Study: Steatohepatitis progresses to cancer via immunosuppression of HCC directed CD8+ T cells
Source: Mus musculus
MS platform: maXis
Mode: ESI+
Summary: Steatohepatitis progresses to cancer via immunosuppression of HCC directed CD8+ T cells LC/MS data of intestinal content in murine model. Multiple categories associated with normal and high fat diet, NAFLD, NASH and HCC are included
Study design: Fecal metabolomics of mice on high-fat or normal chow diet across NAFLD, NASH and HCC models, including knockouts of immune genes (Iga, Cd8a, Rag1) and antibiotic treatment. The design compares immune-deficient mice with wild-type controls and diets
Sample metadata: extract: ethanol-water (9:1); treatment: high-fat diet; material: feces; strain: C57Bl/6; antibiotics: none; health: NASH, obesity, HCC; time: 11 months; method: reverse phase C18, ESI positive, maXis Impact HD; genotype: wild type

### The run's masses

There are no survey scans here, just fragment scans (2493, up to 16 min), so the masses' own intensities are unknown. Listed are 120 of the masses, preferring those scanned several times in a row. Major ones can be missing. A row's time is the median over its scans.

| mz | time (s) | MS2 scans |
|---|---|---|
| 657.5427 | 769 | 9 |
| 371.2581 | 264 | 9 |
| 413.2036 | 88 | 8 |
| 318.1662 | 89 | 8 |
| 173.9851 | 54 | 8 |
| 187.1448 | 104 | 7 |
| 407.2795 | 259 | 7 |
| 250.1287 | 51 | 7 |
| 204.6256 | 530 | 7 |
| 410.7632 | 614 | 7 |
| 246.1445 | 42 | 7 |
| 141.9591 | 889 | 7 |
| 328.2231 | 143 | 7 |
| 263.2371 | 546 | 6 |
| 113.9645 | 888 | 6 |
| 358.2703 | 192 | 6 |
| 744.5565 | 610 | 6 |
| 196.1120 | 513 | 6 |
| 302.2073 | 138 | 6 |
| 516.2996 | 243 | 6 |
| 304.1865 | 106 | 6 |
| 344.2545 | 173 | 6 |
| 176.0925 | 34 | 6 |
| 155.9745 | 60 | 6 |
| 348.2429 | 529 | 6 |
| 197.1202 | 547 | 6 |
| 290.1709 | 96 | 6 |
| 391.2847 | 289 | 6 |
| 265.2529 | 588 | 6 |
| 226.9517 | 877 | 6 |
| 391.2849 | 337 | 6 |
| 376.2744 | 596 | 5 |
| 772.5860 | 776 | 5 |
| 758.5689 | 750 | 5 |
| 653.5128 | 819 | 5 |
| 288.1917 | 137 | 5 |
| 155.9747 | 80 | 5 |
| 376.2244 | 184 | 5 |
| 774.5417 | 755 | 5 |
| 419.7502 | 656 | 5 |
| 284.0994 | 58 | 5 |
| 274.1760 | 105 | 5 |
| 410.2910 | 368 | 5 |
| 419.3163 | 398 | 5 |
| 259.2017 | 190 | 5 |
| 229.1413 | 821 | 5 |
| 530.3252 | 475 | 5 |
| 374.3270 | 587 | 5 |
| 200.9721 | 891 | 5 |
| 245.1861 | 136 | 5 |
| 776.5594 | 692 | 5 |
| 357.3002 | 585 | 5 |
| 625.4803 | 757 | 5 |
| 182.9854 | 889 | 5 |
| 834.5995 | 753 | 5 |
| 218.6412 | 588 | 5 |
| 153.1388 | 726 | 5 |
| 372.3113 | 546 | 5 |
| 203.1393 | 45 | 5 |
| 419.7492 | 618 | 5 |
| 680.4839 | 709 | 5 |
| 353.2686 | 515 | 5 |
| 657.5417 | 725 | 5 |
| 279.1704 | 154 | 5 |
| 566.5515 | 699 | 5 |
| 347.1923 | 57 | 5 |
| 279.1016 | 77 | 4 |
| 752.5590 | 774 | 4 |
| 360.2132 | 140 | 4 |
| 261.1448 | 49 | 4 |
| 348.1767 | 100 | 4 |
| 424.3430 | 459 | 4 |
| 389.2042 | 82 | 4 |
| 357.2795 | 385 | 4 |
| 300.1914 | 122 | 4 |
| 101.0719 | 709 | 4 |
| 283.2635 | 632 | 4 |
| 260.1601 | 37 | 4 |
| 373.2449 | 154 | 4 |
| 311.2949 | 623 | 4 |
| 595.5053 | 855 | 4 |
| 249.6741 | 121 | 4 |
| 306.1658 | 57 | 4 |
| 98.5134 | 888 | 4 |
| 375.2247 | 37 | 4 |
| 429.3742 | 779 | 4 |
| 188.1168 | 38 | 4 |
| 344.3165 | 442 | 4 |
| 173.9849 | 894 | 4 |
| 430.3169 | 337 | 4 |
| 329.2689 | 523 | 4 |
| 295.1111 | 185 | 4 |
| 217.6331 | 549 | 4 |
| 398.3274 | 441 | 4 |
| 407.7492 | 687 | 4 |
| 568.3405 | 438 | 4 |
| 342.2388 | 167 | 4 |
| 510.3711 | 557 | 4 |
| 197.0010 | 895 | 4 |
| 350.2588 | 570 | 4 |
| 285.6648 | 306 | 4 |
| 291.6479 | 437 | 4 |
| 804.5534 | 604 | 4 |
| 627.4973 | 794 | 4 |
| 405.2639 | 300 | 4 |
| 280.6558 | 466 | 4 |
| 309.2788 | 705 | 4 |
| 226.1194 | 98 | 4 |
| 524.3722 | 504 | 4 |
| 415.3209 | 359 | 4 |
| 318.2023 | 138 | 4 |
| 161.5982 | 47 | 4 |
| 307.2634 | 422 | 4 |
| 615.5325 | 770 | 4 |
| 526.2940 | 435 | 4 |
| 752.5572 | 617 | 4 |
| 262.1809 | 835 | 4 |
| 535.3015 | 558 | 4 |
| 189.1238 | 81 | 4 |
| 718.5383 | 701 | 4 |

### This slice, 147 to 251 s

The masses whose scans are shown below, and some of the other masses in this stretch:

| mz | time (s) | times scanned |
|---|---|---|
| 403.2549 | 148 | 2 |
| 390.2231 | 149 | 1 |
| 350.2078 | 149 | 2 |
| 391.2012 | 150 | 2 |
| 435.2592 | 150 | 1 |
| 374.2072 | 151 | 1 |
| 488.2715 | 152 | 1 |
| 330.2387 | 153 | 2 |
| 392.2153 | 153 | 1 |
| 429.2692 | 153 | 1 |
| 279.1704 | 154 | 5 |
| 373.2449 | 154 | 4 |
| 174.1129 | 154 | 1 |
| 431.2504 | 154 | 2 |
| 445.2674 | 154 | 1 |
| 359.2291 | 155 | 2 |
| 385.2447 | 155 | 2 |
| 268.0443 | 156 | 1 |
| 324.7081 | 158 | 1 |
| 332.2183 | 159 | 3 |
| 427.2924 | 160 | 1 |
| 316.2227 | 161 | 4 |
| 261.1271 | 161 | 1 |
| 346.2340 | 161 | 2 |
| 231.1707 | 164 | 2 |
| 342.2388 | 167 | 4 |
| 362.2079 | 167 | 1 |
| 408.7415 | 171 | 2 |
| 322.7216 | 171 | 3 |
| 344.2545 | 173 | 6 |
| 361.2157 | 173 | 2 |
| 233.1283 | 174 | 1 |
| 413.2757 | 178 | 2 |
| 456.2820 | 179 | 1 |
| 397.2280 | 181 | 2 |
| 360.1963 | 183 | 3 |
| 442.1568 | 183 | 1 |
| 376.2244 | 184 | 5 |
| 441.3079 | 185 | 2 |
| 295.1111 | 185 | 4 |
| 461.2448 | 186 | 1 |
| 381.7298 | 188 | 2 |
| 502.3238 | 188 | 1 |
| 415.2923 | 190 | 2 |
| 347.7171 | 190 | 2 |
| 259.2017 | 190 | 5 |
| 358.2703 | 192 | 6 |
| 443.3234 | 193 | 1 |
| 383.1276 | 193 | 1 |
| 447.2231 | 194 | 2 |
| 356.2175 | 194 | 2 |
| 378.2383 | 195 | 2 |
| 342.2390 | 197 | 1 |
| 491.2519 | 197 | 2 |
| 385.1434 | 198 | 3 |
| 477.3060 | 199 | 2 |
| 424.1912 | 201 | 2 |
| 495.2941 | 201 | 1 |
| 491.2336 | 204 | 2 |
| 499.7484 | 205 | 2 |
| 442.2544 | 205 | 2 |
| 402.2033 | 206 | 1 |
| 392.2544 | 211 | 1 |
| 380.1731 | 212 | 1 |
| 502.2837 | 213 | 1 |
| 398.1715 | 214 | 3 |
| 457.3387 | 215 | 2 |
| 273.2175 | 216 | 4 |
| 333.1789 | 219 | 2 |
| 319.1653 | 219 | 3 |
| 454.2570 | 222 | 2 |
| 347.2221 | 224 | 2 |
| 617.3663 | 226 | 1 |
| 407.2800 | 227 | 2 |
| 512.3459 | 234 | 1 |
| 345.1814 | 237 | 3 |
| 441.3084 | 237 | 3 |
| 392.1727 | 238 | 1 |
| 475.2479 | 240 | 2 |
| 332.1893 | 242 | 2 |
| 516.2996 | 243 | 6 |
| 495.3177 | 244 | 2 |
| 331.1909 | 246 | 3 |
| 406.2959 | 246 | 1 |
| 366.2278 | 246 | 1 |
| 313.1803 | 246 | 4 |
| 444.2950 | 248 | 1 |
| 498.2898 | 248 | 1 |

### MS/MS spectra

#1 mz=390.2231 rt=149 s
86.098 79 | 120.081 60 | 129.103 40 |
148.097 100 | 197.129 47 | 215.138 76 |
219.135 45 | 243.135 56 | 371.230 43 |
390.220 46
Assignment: Ion formula probably C17H32N3O7+. (p = 0.56).
Annotated peaks:
- 86.098: C5H12N+
- 120.081: C8H10N+
- 129.103: C6H13N2O+
- 148.097: C6H14NO3+
- 197.129: C10H17N2O2+
- 219.135: C9H19N2O4+
- 243.135: C11H19N2O4+
- 390.220: precursor

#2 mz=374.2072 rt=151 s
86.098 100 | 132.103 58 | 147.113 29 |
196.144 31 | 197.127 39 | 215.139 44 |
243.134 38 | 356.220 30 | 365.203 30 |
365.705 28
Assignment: Small ions: 132.103 C6H14NO2+.

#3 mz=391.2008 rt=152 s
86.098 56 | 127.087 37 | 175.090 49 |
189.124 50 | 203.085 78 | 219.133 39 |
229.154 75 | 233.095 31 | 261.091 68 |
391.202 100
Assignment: C16H31N4O5S+; most likely C16H30N4O5S as [M+H]+. No structure assigned. (p = 0.76).
Annotated peaks:
- 127.087: C6H11N2O+
- 175.090: C7H15N2OS+
- 189.124: C8H17N2O3+
- 261.091: C10H17N2O4S+
- 391.202: precursor
Structure candidates for C16H30N4O5S [M+H]+, most likely first:
- 0.06 CCC(C)C(NC(=O)CNC(=O)C(CCSC)NC(=O)C(C)N)C(=O)O (in silico)
- 0.06 CCC(C)C(NC(=O)CNC(=O)C(CCSC)NC(=O)CCN)C(=O)O
- 0.88 other

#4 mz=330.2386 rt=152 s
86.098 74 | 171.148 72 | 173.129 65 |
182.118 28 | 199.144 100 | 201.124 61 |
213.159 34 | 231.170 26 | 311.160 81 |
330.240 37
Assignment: Ion formula C16H32N3O4+; adduct and structure open. This scan alone may not settle the call.

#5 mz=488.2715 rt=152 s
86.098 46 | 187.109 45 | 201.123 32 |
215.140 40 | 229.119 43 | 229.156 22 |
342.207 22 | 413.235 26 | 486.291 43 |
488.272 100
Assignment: Not annotated.

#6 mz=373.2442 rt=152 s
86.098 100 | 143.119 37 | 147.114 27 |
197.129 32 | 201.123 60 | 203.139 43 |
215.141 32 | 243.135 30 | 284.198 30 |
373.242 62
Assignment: No annotation.

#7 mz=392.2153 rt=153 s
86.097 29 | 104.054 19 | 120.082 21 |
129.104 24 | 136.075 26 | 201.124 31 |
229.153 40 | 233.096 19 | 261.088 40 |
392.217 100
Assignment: Ion formula probably C18H31N3NaO5+. This ion alone may not settle the call. (p = 0.55).
Annotated peaks:
- 86.097: C5H12N+
- 120.082: C8H10N+
- 201.124: C9H17N2O3+
- 229.153: C9H22N2NaO3+
- 392.217: precursor

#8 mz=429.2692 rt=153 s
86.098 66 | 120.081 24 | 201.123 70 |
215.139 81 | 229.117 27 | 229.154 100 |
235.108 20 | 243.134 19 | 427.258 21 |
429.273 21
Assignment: Ion formula probably C20H37N4O6+.

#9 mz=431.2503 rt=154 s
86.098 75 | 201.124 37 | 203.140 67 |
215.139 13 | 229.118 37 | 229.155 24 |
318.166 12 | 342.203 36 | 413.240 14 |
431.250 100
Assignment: C19H35N4O7+; most likely C19H34N4O7 as [M+H]+. No structure assigned. (p = 0.98).
Annotated peaks:
- 201.124: C9H17N2O3+
- 203.140: C9H19N2O3+
- 215.139: C10H19N2O3+
- 229.118: C10H17N2O4+
- 229.155: C11H21N2O3+
- 318.166: C13H24N3O6+
- 342.203: C16H28N3O5+ (loss of C3H7NO2)
- 413.240: C19H33N4O6+ (loss of H2O)
- 431.250: precursor

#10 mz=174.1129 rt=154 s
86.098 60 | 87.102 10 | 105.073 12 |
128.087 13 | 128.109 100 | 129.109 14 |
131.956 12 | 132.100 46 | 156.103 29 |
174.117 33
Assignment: Ion formula C8H16NO3+; adduct and structure open. This scan alone may not settle the call.

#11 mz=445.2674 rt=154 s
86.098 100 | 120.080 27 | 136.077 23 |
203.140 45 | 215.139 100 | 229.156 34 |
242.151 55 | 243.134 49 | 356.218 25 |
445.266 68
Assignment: C20H37N4O7+; most likely C20H36N4O7 as [M+H]+. No structure assigned. (p = 0.85).
Annotated peaks:
- 136.077: C8H10NO+
- 203.140: C9H19N2O3+
- 215.139: C10H19N2O3+
- 229.156: C11H21N2O3+
- 242.151: C11H20N3O3+
- 243.134: C11H19N2O4+
- 356.218: C17H30N3O5+ (loss of C3H7NO2)
- 445.266: precursor

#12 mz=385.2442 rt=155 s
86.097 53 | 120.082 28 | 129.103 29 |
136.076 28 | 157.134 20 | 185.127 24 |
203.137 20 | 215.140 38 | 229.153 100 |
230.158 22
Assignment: C18H33N4O5+; most likely C18H32N4O5 as [M+H]+. No structure assigned. (p = 0.88).
Annotated peaks:
- 86.097: C5H12N+
- 120.082: C8H10N+
- 129.103: C6H13N2O+
- 136.076: C8H10NO+
- 157.134: C8H17N2O+
- 215.140: C10H19N2O3+

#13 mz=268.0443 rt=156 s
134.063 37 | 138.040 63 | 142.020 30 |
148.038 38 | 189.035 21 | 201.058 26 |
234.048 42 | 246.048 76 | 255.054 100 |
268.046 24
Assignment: No confident match or formula.

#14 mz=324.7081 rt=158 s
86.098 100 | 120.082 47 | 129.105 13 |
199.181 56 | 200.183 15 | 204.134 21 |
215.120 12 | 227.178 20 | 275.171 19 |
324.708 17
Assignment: Small ions: 120.082 C8H10N+. Commonly read as 120.082 (phenylalanine immonium), though other structures fit.

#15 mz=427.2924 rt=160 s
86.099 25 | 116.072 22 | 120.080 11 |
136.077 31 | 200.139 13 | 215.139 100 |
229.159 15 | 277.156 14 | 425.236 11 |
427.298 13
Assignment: Ion formula probably C21H39N4O5+. This scan alone may not settle the call.

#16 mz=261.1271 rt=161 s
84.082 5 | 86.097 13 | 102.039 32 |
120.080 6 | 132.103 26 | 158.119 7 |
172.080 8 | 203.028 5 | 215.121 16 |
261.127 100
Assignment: Ion formula probably C11H21N2O3S+.

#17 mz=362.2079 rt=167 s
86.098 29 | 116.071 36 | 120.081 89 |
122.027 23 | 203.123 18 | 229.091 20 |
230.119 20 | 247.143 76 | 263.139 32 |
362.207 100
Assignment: Ion formula probably C19H28N3O4+. This scan alone may not settle the call.

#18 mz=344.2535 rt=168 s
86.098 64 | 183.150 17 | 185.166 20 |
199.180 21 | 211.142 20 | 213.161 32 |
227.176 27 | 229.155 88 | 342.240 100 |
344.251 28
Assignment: Ion formula probably C17H34N3O4+. This scan alone may not settle the call. (p = 0.73).
Annotated peaks:
- 86.098: C5H12N+
- 183.150: C10H19N2O+
- 185.166: C10H21N2O+
- 213.161: C11H21N2O2+
- 227.176: C12H23N2O2+
- 229.155: C11H21N2O3+

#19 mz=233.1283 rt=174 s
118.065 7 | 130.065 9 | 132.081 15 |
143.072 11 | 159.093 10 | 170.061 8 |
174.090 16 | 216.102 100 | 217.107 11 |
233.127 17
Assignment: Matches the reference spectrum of Tryptophan ethyl ester. Formula C13H16N2O2, ion [M+H]+, structure O=C(OCC)C(N)Cc1c[nH]c2ccccc12. A positional isomer or stereoisomer could give the same spectrum.
Annotated peaks:
- 118.065: C8H8N+ (piece *c1c[nH]c2ccccc12)
- 132.081: C9H10N+ (piece *Cc1c[nH]c2ccccc12)
- 159.093: C10H11N2+ tryptophan immonium
- 170.061: C11H8NO+
- 216.102: C13H14NO2+ (loss of NH3)
- 233.127: precursor

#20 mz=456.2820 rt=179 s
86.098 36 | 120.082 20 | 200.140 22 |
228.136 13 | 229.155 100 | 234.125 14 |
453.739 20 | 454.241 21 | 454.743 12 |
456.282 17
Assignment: C21H38N5O6+; most likely C21H37N5O6 as [M+H]+. No structure assigned. (p = 0.94).
Annotated peaks:
- 120.082: C8H10N+
- 200.140: C9H18N3O2+
- 228.136: C10H18N3O3+
- 229.155: C11H21N2O3+
- 234.125: C12H16N3O2+
- 456.282: precursor

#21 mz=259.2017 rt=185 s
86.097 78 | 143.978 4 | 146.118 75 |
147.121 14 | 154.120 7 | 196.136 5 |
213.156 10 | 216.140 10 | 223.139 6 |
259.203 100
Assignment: C13H27N2O3+; most likely C13H26N2O3 as [M+H]+. No structure assigned. (p = 0.96).
Annotated peaks:
- 86.097: C5H12N+
- 146.118: C7H16NO2+
- 259.203: precursor
Structure candidates for C13H26N2O3 [M+H]+, most likely first:
- 0.10 CCC(C)C(NC(=O)C(N)CC(C)C)C(=O)OC (in silico)
- 0.07 Leu-leu-ome, COC(=O)C(CC(C)C)NC(=O)C(N)CC(C)C
- 0.06 methyl 2-(3-isopentylureido)-3-methylpentanoate, CCC(C)C(NC(=O)NCCC(C)C)C(=O)OC
- 0.77 other

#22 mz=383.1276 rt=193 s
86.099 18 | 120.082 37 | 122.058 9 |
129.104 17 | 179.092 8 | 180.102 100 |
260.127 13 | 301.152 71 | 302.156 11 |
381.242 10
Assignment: Ion formula probably C17H23N2O6S+. (p = 0.53).
Annotated peaks:
- 120.082: C8H10N+
- 179.092: C7H15O5+
- 180.102: C10H14NO2+

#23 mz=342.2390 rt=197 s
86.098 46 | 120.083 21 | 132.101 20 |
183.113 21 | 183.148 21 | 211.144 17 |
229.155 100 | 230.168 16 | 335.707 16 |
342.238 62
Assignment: C17H32N3O4+; most likely C17H31N3O4 as [M+H]+. No structure assigned. (p = 0.97). Likely class: Carboxylic acids and derivatives.
Annotated peaks:
- 86.098: C5H12N+
- 183.113: C9H15N2O2+
- 211.144: C11H19N2O2+
- 229.155: C11H21N2O3+
- 230.168: C16H22O+•
- 342.238: precursor

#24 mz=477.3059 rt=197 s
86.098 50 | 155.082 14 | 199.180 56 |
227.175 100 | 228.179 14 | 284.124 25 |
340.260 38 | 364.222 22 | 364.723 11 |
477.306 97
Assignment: Small ions: 155.082 C7H11N2O2+.

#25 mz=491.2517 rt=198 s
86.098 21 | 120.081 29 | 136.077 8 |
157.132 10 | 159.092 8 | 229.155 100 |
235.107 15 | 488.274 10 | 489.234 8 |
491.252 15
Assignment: C24H35N4O7+; most likely C24H34N4O7 as [M+H]+. No structure assigned. This scan alone may not settle the call. (p = 0.84).
Annotated peaks:
- 86.098: C5H12N+
- 120.081: C8H10N+
- 136.077: C8H10NO+
- 159.092: C10H11N2+
- 229.155: C11H21N2O3+
- 491.252: precursor
Structure candidates for C24H34N4O7 [M+H]+, most likely first:
- 0.10 CCC(C)C(NC(=O)C1CCCN1C(=O)C(Cc1ccccc1)NC(=O)C(N)CC(=O)O)C(=O)O (in silico)
- 0.03 CC(C)CC(NC(=O)C1CCCN1C(=O)C(Cc1ccccc1)NC(=O)C(N)CC(=O)O)C(=O)O (in silico)
- 0.87 other

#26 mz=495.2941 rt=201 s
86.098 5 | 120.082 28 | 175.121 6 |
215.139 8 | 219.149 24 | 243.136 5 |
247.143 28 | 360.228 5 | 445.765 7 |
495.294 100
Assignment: Small ions: 120.082 C8H10N+. Commonly read as 120.082 (phenylalanine immonium), though other structures fit.

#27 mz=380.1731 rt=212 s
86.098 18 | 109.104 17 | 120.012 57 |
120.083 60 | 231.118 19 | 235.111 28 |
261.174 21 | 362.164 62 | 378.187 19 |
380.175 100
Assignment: Formula C17H22FN5O4 ([M+H]+), rings plus double bonds: 9. No structure assigned.
Annotated peaks:
- 120.083: C5H11FNO+
- 235.111: C15H13N3+•
- 362.164: C17H21FN5O3+ (loss of H2O)
- 380.175: precursor

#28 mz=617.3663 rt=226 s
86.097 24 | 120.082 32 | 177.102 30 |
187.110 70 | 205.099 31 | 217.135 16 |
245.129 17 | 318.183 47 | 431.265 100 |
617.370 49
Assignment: C31H49N6O7+; most likely C31H48N6O7 as [M+H]+. No structure assigned. (p = 0.94).
Annotated peaks:
- 86.097: C5H12N+
- 177.102: C10H13N2O+
- 245.129: C14H17N2O2+
- 318.183: C17H24N3O3+
- 431.265: C23H35N4O4+
- 617.370: precursor

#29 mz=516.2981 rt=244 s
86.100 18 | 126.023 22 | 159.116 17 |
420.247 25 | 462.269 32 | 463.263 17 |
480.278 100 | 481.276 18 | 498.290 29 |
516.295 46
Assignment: Ion formula probably C26H46NO7S+.

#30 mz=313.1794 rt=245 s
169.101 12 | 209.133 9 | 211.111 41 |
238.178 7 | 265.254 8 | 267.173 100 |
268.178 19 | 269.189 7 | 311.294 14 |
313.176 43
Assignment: Ion formula C20H25O3+; adduct and structure open. This scan alone may not settle the call.

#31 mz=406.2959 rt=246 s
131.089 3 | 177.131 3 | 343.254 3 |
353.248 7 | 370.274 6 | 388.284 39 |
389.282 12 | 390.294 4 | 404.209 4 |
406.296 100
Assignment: Ion formula probably C24H40NO4+.

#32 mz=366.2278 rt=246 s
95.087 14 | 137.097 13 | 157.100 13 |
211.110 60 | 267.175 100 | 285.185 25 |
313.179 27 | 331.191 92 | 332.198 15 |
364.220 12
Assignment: Ion formula C20H32NO5+; adduct and structure open. (p = 0.96).
Annotated peaks:
- 95.087: C7H11+
- 137.097: C9H13O+
- 267.175: C19H23O+
- 285.185: C19H25O2+
- 331.191: C20H27O4+ (loss of H2O + NH3)
- 332.198: C20H28O4+•

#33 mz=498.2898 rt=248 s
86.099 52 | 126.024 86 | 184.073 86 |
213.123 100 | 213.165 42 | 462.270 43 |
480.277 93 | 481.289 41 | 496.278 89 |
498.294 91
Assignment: Neutral losses: 2 H2O to 462.270.

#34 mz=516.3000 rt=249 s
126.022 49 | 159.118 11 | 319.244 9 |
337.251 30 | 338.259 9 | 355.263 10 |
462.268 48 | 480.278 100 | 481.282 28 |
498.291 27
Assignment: [M+H]+ of C26H45NO7S; best candidate, uncertain: taurohyocholic acid, CC(CCC(=O)NCCS(=O)(=O)O)C1CCC2C3C(O)C(O)C4CC(O)CCC4(C)C3CCC12C. (p = 0.55). Likely class: Steroids and steroid derivatives.
Annotated peaks:
- 126.022: C2H8NO3S+
- 159.118: C12H15+
- 319.244: C24H31+
- 462.268: C26H40NO4S+ (loss of 3 H2O)
- 480.278: C26H42NO5S+ (loss of 2 H2O)
- 498.291: C26H44NO6S+ (loss of H2O)
Structure candidates for C26H45NO7S [M+H]+, most likely first:
- 0.55 taurohyocholic acid, CC(CCC(=O)NCCS(=O)(=O)O)C1CCC2C3C(O)C(O)C4CC(O)CCC4(C)C3CCC12C
- 0.07 CC(CCC(=O)NCCS(=O)(=O)O)C1CCC2C3CC(O)C4CC(O)CCC4(C)C3CC(O)C12C
- 0.05 CC(CCC(=O)NCCS(=O)(=O)O)C1CCC2C3(O)CCC4CC(O)CCC4(C)C3CC(O)C12C
- 0.33 other

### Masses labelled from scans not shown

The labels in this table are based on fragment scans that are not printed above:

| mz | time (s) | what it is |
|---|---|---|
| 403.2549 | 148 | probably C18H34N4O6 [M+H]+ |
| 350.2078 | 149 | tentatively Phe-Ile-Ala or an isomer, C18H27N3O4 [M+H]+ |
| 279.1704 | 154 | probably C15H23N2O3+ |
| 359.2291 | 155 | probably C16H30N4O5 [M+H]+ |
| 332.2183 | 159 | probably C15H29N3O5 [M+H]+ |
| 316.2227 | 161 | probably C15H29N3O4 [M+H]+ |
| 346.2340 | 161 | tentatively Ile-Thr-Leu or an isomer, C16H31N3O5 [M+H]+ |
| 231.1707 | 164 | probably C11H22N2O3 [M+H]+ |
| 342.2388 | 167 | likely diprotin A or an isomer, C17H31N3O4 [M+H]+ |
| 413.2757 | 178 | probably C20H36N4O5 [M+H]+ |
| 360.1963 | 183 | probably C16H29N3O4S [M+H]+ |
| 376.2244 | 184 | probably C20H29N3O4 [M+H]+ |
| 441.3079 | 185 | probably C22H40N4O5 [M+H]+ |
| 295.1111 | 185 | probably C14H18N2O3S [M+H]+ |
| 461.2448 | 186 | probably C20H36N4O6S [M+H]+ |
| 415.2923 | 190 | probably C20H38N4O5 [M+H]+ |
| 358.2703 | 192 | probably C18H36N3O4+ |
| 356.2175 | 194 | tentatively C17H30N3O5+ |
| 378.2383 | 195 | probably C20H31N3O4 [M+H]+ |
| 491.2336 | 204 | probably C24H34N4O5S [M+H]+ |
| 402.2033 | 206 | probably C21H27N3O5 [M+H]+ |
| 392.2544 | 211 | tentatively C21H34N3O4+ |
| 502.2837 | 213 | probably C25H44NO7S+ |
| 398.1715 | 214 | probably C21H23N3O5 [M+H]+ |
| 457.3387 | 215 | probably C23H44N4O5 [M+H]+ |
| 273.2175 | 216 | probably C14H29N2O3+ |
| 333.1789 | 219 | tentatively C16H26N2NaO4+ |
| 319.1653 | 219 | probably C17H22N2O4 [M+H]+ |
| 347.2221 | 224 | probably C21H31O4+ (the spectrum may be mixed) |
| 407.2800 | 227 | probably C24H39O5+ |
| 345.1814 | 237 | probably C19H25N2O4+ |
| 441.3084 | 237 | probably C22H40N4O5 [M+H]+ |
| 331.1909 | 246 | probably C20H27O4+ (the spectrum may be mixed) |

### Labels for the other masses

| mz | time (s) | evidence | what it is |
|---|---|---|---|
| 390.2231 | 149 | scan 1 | tentatively C17H32N3O7+ |
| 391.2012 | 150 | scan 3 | probably C16H30N4O5S [M+H]+ |
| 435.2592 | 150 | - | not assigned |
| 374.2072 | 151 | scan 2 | not assigned |
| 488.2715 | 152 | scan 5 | not assigned |
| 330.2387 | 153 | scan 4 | probably C16H32N3O4+ |
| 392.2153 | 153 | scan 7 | tentatively C18H31N3NaO5+ |
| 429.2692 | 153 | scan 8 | tentatively C20H37N4O6+ |
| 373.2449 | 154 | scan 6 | not assigned |
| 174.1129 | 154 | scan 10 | probably C8H16NO3+ |
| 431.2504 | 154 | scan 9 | probably C19H34N4O7 [M+H]+ |
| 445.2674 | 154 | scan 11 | probably C20H36N4O7 [M+H]+ |
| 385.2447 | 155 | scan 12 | probably C18H32N4O5 [M+H]+ |
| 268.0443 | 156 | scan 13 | not assigned |
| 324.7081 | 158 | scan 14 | not assigned |
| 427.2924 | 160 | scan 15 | tentatively C21H39N4O5+ |
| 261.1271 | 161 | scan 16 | tentatively C11H21N2O3S+ |
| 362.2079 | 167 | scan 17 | tentatively C19H28N3O4+ |
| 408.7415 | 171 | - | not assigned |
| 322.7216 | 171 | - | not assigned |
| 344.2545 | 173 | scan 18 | tentatively C17H34N3O4+ |
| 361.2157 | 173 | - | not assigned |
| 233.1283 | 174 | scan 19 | putatively Tryptophan ethyl ester, C13H16N2O2 [M+H]+ |
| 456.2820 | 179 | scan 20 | probably C21H37N5O6 [M+H]+ |
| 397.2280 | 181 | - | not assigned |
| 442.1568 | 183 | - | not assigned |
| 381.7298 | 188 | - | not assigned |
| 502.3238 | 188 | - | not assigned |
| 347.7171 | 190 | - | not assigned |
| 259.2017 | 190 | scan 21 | probably C13H26N2O3 [M+H]+ |
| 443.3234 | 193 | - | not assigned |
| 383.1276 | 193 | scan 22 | tentatively C17H23N2O6S+ |
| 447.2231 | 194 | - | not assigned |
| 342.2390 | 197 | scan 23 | probably C17H31N3O4 [M+H]+ |
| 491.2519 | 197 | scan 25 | probably C24H34N4O7 [M+H]+ |
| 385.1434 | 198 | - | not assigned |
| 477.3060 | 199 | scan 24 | not assigned |
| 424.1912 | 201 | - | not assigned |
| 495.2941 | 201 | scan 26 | not assigned |
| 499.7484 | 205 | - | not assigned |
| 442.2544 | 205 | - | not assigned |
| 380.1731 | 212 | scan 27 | probably C17H22FN5O4 [M+H]+ |
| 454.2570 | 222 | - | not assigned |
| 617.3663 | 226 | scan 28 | probably C31H48N6O7 [M+H]+ |
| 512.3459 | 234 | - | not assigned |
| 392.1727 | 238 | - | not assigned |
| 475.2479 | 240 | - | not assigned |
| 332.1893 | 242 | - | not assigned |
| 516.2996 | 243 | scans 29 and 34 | tentatively taurohyocholic acid, C26H45NO7S [M+H]+ |
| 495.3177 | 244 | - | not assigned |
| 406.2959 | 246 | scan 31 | tentatively C24H40NO4+ |
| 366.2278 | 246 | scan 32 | C20H32NO5+ |
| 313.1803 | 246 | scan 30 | probably C20H25O3+ |
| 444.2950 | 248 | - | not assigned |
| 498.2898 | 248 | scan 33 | not assigned |